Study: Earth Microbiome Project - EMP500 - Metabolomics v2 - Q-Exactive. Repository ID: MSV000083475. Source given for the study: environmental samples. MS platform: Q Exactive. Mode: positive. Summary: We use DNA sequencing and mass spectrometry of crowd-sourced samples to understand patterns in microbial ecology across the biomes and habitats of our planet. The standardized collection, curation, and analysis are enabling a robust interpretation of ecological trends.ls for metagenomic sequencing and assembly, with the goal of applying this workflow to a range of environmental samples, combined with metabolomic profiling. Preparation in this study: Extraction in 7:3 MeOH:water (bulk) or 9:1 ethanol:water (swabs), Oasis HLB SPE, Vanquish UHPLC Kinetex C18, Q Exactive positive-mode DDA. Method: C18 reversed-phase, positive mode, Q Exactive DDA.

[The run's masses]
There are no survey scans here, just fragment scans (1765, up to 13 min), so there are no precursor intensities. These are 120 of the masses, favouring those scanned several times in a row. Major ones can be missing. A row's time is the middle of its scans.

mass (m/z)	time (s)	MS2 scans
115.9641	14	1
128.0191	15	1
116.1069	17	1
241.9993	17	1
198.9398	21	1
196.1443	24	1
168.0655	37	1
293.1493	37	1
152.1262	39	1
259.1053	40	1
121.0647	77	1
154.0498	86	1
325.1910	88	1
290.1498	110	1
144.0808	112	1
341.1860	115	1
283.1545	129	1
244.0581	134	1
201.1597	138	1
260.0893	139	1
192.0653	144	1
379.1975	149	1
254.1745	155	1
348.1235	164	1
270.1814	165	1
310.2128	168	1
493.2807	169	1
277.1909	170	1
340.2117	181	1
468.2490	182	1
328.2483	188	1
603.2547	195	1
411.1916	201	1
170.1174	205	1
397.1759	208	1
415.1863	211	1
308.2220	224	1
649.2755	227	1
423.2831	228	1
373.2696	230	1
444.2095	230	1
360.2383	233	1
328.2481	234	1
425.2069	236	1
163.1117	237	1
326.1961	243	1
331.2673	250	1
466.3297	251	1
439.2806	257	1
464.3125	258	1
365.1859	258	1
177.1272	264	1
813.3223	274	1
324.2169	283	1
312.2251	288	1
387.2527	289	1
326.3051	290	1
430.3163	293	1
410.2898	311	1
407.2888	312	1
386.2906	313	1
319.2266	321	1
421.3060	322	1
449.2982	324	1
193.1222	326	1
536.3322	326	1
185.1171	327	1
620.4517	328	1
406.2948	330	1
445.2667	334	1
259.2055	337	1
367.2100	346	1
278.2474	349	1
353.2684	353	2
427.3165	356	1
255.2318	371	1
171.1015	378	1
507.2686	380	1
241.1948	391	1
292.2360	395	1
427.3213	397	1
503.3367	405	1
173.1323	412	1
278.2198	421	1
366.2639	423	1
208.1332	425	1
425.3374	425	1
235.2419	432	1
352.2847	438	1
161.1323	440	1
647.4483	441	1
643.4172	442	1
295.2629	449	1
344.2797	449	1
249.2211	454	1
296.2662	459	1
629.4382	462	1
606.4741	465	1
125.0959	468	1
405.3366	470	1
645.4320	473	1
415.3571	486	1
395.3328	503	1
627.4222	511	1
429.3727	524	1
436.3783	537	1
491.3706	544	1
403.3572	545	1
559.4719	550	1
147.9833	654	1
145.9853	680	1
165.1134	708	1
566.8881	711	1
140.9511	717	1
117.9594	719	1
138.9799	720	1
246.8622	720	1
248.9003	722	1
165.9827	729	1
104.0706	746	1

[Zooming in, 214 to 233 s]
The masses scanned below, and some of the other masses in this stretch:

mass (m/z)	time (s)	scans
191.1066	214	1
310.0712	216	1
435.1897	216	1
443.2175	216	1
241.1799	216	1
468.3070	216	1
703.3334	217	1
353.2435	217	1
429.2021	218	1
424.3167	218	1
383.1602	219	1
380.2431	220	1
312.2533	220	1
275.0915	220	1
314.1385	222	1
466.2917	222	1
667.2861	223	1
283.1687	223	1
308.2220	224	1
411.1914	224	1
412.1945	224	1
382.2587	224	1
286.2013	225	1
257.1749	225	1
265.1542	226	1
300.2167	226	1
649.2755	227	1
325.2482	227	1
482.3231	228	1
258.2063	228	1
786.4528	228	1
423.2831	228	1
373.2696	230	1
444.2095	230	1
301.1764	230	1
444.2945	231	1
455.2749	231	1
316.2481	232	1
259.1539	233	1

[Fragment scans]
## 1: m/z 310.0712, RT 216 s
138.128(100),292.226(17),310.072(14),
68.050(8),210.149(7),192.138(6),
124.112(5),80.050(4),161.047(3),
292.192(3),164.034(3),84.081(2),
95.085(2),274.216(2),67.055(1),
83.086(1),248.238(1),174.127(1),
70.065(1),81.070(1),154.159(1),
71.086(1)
Small ions: 68.050 C4H6N+.

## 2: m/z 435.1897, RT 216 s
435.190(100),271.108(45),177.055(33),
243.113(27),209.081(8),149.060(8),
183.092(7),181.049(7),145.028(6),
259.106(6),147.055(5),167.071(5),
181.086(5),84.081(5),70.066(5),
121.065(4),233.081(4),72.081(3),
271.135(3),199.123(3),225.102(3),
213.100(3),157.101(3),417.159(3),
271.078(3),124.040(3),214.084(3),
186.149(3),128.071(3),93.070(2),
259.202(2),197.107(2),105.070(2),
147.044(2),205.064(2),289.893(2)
Tentative composition C23H28N2NaO5+. Another ion of the same compound would help confirm this.
Peak assignments: 70.066 C4H8N+; 72.081 C4H10N+; 84.081 C5H10N+; 93.070 C7H9+; 105.070 C8H9+; 121.065 C8H9O+; 124.040 C6H6NO2+; 128.071 C6H10NO2+; 145.028 C9H5O2+; 147.044 C9H7O2+; 147.055 C8H7N2O+; 149.060 C9H9O2+; 157.101 C12H13+; 167.071 C9H11O3+; 177.055 C10H9O3+; 181.049 C9H9O4+; 181.086 C10H13O3+; 183.092 C12H11N2+; 186.149 C10H20NO2+; 197.107 C13H13N2+; 199.123 C13H15N2+; 209.081 C11H13O4+; 213.100 C11H14N2NaO+; 214.084 C11H13NNaO2+; 225.102 C14H13N2O+; 233.081 C13H13O4+; 243.113 C14H15N2O2+; 259.106 C12H16N2NaO3+; 271.108 C15H15N2O3+; 435.190 C23H28N2NaO5+ (precursor)

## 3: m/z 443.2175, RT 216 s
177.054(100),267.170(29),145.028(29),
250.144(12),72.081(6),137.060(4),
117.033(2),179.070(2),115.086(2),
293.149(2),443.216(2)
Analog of Diferuloyl putrescine (COc1cc(C=CC(=O)NCCCCNC(=O)C=Cc2ccc(O)c(OC)c2)ccc1O); mass difference +2.0157, +H2. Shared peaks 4, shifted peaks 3. Ion C24H31N2O6+, neutral C24H30N2O6. Most simply two more hydrogens (a reduced form), position undetermined. Treat the relationship as a lead only.
Peak assignments: 115.086 C5H11N2O+; 117.033 C8H5O+; 145.028 C9H5O2+; 177.054 C10H9O3+; 179.070 C10H11O3+; 250.144 C14H20NO3+; 267.170 C14H23N2O3+; 293.149 C15H21N2O4+; 443.216 C24H31N2O6+ (precursor)

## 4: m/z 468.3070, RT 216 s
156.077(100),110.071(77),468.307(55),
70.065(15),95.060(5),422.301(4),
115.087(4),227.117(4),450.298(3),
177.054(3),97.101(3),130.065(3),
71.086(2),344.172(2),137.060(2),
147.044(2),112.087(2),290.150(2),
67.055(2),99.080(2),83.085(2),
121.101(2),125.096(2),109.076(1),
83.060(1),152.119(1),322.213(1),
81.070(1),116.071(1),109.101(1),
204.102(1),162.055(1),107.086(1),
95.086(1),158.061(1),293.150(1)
Likely formula C24H41N3O6 ([M+H]+, ion C24H42N3O6+). Class: Carboxylic acids and derivatives.
Peak assignments: 70.065 C4H8N+; 95.060 C5H7N2+; 110.071 C5H8N3+; 115.087 C5H11N2O+; 156.077 C6H10N3O2+; 422.301 C23H40N3O4+ (loss of CH2O2); 468.307 C24H42N3O6+ (precursor)

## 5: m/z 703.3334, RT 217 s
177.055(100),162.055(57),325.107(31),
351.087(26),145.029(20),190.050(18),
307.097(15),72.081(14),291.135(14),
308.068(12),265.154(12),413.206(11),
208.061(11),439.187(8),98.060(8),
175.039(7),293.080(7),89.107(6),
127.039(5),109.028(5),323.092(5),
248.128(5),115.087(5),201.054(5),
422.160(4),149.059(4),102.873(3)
Small ions: 127.039 C6H7O3+, 109.028 C6H5O2+, 98.060 C5H8NO+, 89.107 C4H13N2+, 72.081 C4H10N+.

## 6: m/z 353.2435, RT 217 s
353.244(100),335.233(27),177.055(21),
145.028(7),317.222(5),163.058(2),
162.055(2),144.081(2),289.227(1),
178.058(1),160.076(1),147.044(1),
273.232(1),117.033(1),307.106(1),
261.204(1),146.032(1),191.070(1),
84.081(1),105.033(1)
Tentative composition C19H33N2O4+.
Peak assignments: 144.081 C10H10N+; 145.028 C9H5O2+; 162.055 C9H8NO2+; 177.055 C10H9O3+; 289.227 C18H29N2O+ (loss of CH2O2 + H2O); 317.222 C19H29N2O2+ (loss of 2 H2O); 335.233 C19H31N2O3+ (loss of H2O); 353.244 C19H33N2O4+ (precursor)

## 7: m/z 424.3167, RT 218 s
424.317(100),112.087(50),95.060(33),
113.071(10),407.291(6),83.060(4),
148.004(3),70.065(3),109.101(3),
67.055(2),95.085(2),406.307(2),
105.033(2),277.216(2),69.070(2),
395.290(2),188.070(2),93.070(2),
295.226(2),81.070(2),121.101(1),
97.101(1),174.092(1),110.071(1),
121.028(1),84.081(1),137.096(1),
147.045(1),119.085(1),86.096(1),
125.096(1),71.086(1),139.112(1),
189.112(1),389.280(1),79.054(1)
Tentative composition C23H42N3O4+.
Peak assignments: 67.055 C5H7+; 70.065 C4H8N+; 83.060 C4H7N2+; 95.060 C5H7N2+; 95.085 C7H11+; 109.101 C8H13+; 112.087 C5H10N3+; 113.071 C5H9N2O+; 406.307 C23H40N3O3+ (loss of H2O); 407.291 C23H39N2O4+ (loss of NH3); 424.317 C23H42N3O4+ (precursor)

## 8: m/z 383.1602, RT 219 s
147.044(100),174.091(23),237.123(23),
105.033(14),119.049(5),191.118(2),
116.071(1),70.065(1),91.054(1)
Likely formula C21H22N2O5 ([M+H]+, ion C21H23N2O5+).
Possible structures for C21H22N2O5 [M+H]+ (probability): O=C(C=Cc1ccc(O)cc1)NC(CCCNC(=O)c1ccccc1)C(=O)O (in silico), p=0.08; O=C(C=Cc1ccc(O)cc1)NCCCC(NC(=O)c1ccccc1)C(=O)O (in silico), p=0.07; something else, p=0.85
Peak assignments: 105.033 C7H5O+; 119.049 C8H7O+; 147.044 C9H7O2+; 174.091 C11H12NO+; 237.123 C12H17N2O3+

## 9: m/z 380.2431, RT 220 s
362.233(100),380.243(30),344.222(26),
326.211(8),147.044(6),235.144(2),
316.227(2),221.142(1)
Ion formula C21H34NO5+; adduct and structure open.
Peak assignments: 147.044 C9H7O2+; 326.211 C21H28NO2+ (loss of 3 H2O); 344.222 C21H30NO3+ (loss of 2 H2O); 362.233 C21H32NO4+ (loss of H2O); 380.243 C21H34NO5+ (precursor)

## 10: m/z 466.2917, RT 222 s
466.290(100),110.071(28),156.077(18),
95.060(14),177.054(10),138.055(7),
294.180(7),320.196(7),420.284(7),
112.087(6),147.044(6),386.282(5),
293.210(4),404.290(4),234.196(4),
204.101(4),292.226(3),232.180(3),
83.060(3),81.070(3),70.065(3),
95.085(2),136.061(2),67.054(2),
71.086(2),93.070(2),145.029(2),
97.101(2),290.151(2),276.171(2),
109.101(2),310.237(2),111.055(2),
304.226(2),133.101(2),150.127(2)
Tentative composition C24H40N3O6+. Another ion of the same compound would help confirm this.
Peak assignments: 67.054 C5H7+; 70.065 C4H8N+; 71.086 C5H11+; 81.070 C6H9+; 83.060 C4H7N2+; 93.070 C7H9+; 95.060 C5H7N2+; 95.085 C7H11+; 97.101 C7H13+; 109.101 C8H13+; 110.071 C5H8N3+; 111.055 C5H7N2O+; 112.087 C5H10N3+; 136.061 C4H10NO4+; 138.055 C7H8NO2+; 145.029 C9H5O2+; 147.044 C9H7O2+; 150.127 C10H16N+; 156.077 C6H10N3O2+; 177.054 C10H9O3+; 204.101 C12H14NO2+; 232.180 C14H22N3+; 234.196 C14H24N3+; 276.171 C15H22N3O2+; 292.226 C18H30NO2+; 293.210 C16H27N3O2+•; 294.180 C15H24N3O3+; 304.226 C19H30NO2+; 310.237 C18H32NO3+; 320.196 C17H26N3O3+; 404.290 C23H38N3O3+ (loss of CH2O3); 420.284 C23H38N3O4+ (loss of CH2O2); 466.290 C24H40N3O6+ (precursor)

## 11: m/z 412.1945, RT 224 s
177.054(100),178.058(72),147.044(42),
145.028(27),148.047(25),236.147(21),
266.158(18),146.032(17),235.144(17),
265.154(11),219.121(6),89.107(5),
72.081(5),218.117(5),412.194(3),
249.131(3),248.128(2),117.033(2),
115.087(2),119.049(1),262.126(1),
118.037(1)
Tentative composition C23H27N2O5+. What was isolated is the M+1 isotope of that ion.

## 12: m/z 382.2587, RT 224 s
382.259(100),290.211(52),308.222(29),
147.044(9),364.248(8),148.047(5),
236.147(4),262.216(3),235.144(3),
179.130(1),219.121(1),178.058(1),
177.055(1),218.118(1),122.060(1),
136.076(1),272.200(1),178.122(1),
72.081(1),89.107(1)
Likely formula C21H35NO5 ([M+H]+, ion C21H36NO5+).
Peak assignments: 147.044 C9H7O2+; 262.216 C17H28NO+; 290.211 C18H28NO2+ (loss of C3H8O3); 308.222 C18H30NO3+ (loss of C3H6O2); 364.248 C21H34NO4+ (loss of H2O); 382.259 C21H36NO5+ (precursor)

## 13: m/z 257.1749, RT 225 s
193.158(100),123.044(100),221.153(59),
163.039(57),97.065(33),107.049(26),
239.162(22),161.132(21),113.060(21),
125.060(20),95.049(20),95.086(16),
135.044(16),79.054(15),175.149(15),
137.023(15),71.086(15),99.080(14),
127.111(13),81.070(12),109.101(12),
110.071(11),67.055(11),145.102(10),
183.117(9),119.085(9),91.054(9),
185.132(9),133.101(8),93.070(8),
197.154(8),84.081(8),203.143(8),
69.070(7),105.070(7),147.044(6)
Likely formula C14H24O4 ([M+H]+, ion C14H25O4+).
Peak assignments: 67.055 C5H7+; 69.070 C5H9+; 71.086 C5H11+; 79.054 C6H7+; 81.070 C6H9+; 91.054 C7H7+; 93.070 C7H9+; 95.049 C6H7O+; 95.086 C7H11+; 97.065 C6H9O+; 99.080 C6H11O+; 105.070 C8H9+; 107.049 C7H7O+; 109.101 C8H13+; 113.060 C6H9O2+; 119.085 C9H11+; 123.044 C7H7O2+; 125.060 C7H9O2+; 127.111 C8H15O+; 135.044 C8H7O2+; 145.102 C11H13+; 161.132 C12H17+; 175.149 C13H19+; 185.132 C14H17+; 193.158 C13H21O+ (loss of CH2O2 + H2O); 197.154 C12H21O2+ (loss of C2H4O2); 203.143 C14H19O+ (loss of 3 H2O); 221.153 C14H21O2+ (loss of 2 H2O)

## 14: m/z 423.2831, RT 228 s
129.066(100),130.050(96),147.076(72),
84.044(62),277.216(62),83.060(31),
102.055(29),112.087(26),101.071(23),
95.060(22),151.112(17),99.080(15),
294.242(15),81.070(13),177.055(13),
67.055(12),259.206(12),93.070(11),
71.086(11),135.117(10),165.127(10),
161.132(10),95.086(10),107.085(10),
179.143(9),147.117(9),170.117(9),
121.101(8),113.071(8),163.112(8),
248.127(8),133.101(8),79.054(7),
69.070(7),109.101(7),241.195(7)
Small ions: 170.117 C9H16NO2+, 165.127 C11H17O+, 163.112 C11H15O+, 161.132 C12H17+, 151.112 C10H15O+, 147.117 C11H15+, 147.076 C5H11N2O3+, 130.050 C5H8NO3+, 129.066 C5H9N2O2+, 113.071 C5H9N2O+, 112.087 C5H10N3+, 109.101 C8H13+, 107.085 C8H11+, 102.055 C4H8NO2+, 101.071 C4H9N2O+, 99.080 C6H11O+, 95.086 C7H11+, 95.060 C5H7N2+, 93.070 C7H9+, 84.044 C4H6NO+, 83.060 C4H7N2+, 81.070 C6H9+, 79.054 C6H7+, 71.086 C5H11+, 69.070 C5H9+, 67.055 C5H7+.

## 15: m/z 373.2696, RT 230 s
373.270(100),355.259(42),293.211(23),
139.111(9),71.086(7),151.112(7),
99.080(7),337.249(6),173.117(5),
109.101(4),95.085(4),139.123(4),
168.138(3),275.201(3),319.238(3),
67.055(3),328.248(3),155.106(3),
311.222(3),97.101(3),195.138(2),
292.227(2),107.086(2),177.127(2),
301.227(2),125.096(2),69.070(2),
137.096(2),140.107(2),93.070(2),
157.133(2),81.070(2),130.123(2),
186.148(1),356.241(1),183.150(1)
Likely formula C19H36N2O5 ([M+H]+, ion C19H37N2O5+).
Peak assignments: 67.055 C5H7+; 69.070 C5H9+; 71.086 C5H11+; 93.070 C7H9+; 95.085 C7H11+; 97.101 C7H13+; 99.080 C6H11O+; 107.086 C8H11+; 109.101 C8H13+; 125.096 C8H13O+; 137.096 C9H13O+; 139.111 C9H15O+; 139.123 C8H15N2+; 140.107 C8H14NO+; 151.112 C10H15O+; 155.106 C9H15O2+; 157.133 C8H17N2O+; 168.138 C10H18NO+; 173.117 C9H17O3+; 177.127 C12H17O+; 195.138 C12H19O2+; 275.201 C18H27O2+; 292.227 C18H30NO2+; 293.211 C18H29O3+; 301.227 C19H29N2O+; 311.222 C18H31O4+ (loss of CH6N2O); 319.238 C19H31N2O2+ (loss of 3 H2O); 328.248 C18H34NO4+ (loss of CH3NO); 337.249 C19H33N2O3+ (loss of 2 H2O); 355.259 C19H35N2O4+ (loss of H2O); 373.270 C19H37N2O5+ (precursor)

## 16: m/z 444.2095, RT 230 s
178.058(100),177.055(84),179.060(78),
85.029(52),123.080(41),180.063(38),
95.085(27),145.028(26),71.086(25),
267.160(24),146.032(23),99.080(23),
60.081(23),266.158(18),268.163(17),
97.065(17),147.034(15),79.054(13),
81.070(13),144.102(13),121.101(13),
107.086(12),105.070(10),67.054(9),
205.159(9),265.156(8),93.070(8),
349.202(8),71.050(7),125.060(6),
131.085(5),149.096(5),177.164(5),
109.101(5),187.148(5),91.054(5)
Small ions: 149.096 C10H13O+, 144.102 C7H14NO2+, 131.085 C10H11+, 125.060 C7H9O2+, 123.080 C8H11O+, 109.101 C8H13+, 107.086 C8H11+, 105.070 C8H9+, 99.080 C6H11O+, 97.065 C6H9O+, 95.085 C7H11+, 93.070 C7H9+, 85.029 C4H5O2+, 81.070 C6H9+, 79.054 C6H7+, 71.086 C5H11+, 71.050 C4H7O+, 67.054 C5H7+, 60.081 C3H10N+.

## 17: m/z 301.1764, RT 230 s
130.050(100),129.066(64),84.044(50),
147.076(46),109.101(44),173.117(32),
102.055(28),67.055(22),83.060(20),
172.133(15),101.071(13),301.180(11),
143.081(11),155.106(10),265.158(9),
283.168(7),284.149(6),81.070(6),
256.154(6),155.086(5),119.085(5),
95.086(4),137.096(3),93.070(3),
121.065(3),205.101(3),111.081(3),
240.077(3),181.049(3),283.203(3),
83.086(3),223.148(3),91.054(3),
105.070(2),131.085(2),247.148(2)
Likely formula C14H24N2O5 ([M+H]+, ion C14H25N2O5+). Class: Carboxylic acids and derivatives.
Possible structures for C14H24N2O5 [M+H]+ (probability): CC(=O)CCCCCCC(=O)NC(CCC(N)=O)C(=O)O (in silico), p=0.06; 5-amino-5-oxo-2-(9-oxononanoylamino)pentanoic acid, NC(=O)CCC(NC(=O)CCCCCCCC=O)C(=O)O (in silico), p=0.05; something else, p=0.89
Peak assignments: 67.055 C5H7+; 81.070 C6H9+; 83.060 C4H7N2+; 84.044 C4H6NO+; 101.071 C4H9N2O+; 102.055 C4H8NO2+; 109.101 C8H13+; 119.085 C9H11+; 129.066 C5H9N2O2+; 130.050 C5H8NO3+; 143.081 C6H11N2O2+; 147.076 C5H11N2O3+; 155.086 C12H11+; 155.106 C9H15O2+; 172.133 C9H18NO2+; 173.117 C9H17O3+; 256.154 C13H22NO4+ (loss of CH3NO); 284.149 C14H22NO5+ (loss of NH3)

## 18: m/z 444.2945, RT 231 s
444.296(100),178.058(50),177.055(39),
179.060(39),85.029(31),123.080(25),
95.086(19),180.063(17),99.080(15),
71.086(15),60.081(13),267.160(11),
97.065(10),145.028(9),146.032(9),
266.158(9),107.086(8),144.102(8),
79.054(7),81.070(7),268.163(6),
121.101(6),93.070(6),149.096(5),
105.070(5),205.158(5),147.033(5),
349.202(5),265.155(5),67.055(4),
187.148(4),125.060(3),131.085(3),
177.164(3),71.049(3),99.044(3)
Tentative composition C23H42NO7+. This scan alone may not settle the call.
Peak assignments: 60.081 C3H10N+; 67.055 C5H7+; 71.049 C4H7O+; 71.086 C5H11+; 79.054 C6H7+; 81.070 C6H9+; 85.029 C4H5O2+; 93.070 C7H9+; 95.086 C7H11+; 97.065 C6H9O+; 99.044 C5H7O2+; 99.080 C6H11O+; 105.070 C8H9+; 107.086 C8H11+; 123.080 C8H11O+; 125.060 C7H9O2+; 131.085 C10H11+; 144.102 C7H14NO2+; 145.028 C9H5O2+; 149.096 C10H13O+; 177.055 C10H9O3+; 177.164 C13H21+; 187.148 C14H19+; 205.158 C14H21O+; 267.160 C15H23O4+; 349.202 C20H29O5+; 444.296 C23H42NO7+ (precursor)

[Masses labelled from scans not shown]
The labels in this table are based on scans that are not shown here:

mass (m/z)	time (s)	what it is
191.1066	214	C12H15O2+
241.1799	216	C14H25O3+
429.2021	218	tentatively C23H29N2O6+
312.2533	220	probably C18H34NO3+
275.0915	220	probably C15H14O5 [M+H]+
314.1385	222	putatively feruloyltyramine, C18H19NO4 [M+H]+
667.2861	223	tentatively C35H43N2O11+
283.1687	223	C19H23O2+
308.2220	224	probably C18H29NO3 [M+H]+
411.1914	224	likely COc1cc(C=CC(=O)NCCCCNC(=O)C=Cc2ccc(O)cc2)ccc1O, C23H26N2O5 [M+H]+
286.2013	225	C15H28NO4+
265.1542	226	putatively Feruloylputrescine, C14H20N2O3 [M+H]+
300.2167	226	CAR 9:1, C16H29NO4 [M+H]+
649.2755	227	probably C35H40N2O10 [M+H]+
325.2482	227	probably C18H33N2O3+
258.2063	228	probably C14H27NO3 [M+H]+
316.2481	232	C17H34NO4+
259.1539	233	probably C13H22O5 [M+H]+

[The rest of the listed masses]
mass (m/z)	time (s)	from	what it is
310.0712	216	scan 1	unlabelled
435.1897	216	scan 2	tentatively C23H28N2NaO5+
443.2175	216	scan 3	C24H31N2O6+
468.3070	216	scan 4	probably C24H41N3O6 [M+H]+
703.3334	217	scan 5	unlabelled
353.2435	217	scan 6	tentatively C19H33N2O4+
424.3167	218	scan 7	tentatively C23H42N3O4+
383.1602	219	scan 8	probably C21H22N2O5 [M+H]+
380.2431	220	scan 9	C21H34NO5+
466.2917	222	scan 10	tentatively C24H40N3O6+
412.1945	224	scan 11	perhaps an isotope peak of C23H27N2O5+
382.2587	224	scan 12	probably C21H35NO5 [M+H]+
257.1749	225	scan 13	probably C14H24O4 [M+H]+
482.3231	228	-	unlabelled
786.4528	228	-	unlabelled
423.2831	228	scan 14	unlabelled
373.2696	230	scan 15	probably C19H36N2O5 [M+H]+
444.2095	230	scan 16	unlabelled
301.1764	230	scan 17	probably C14H24N2O5 [M+H]+
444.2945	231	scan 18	tentatively C23H42NO7+
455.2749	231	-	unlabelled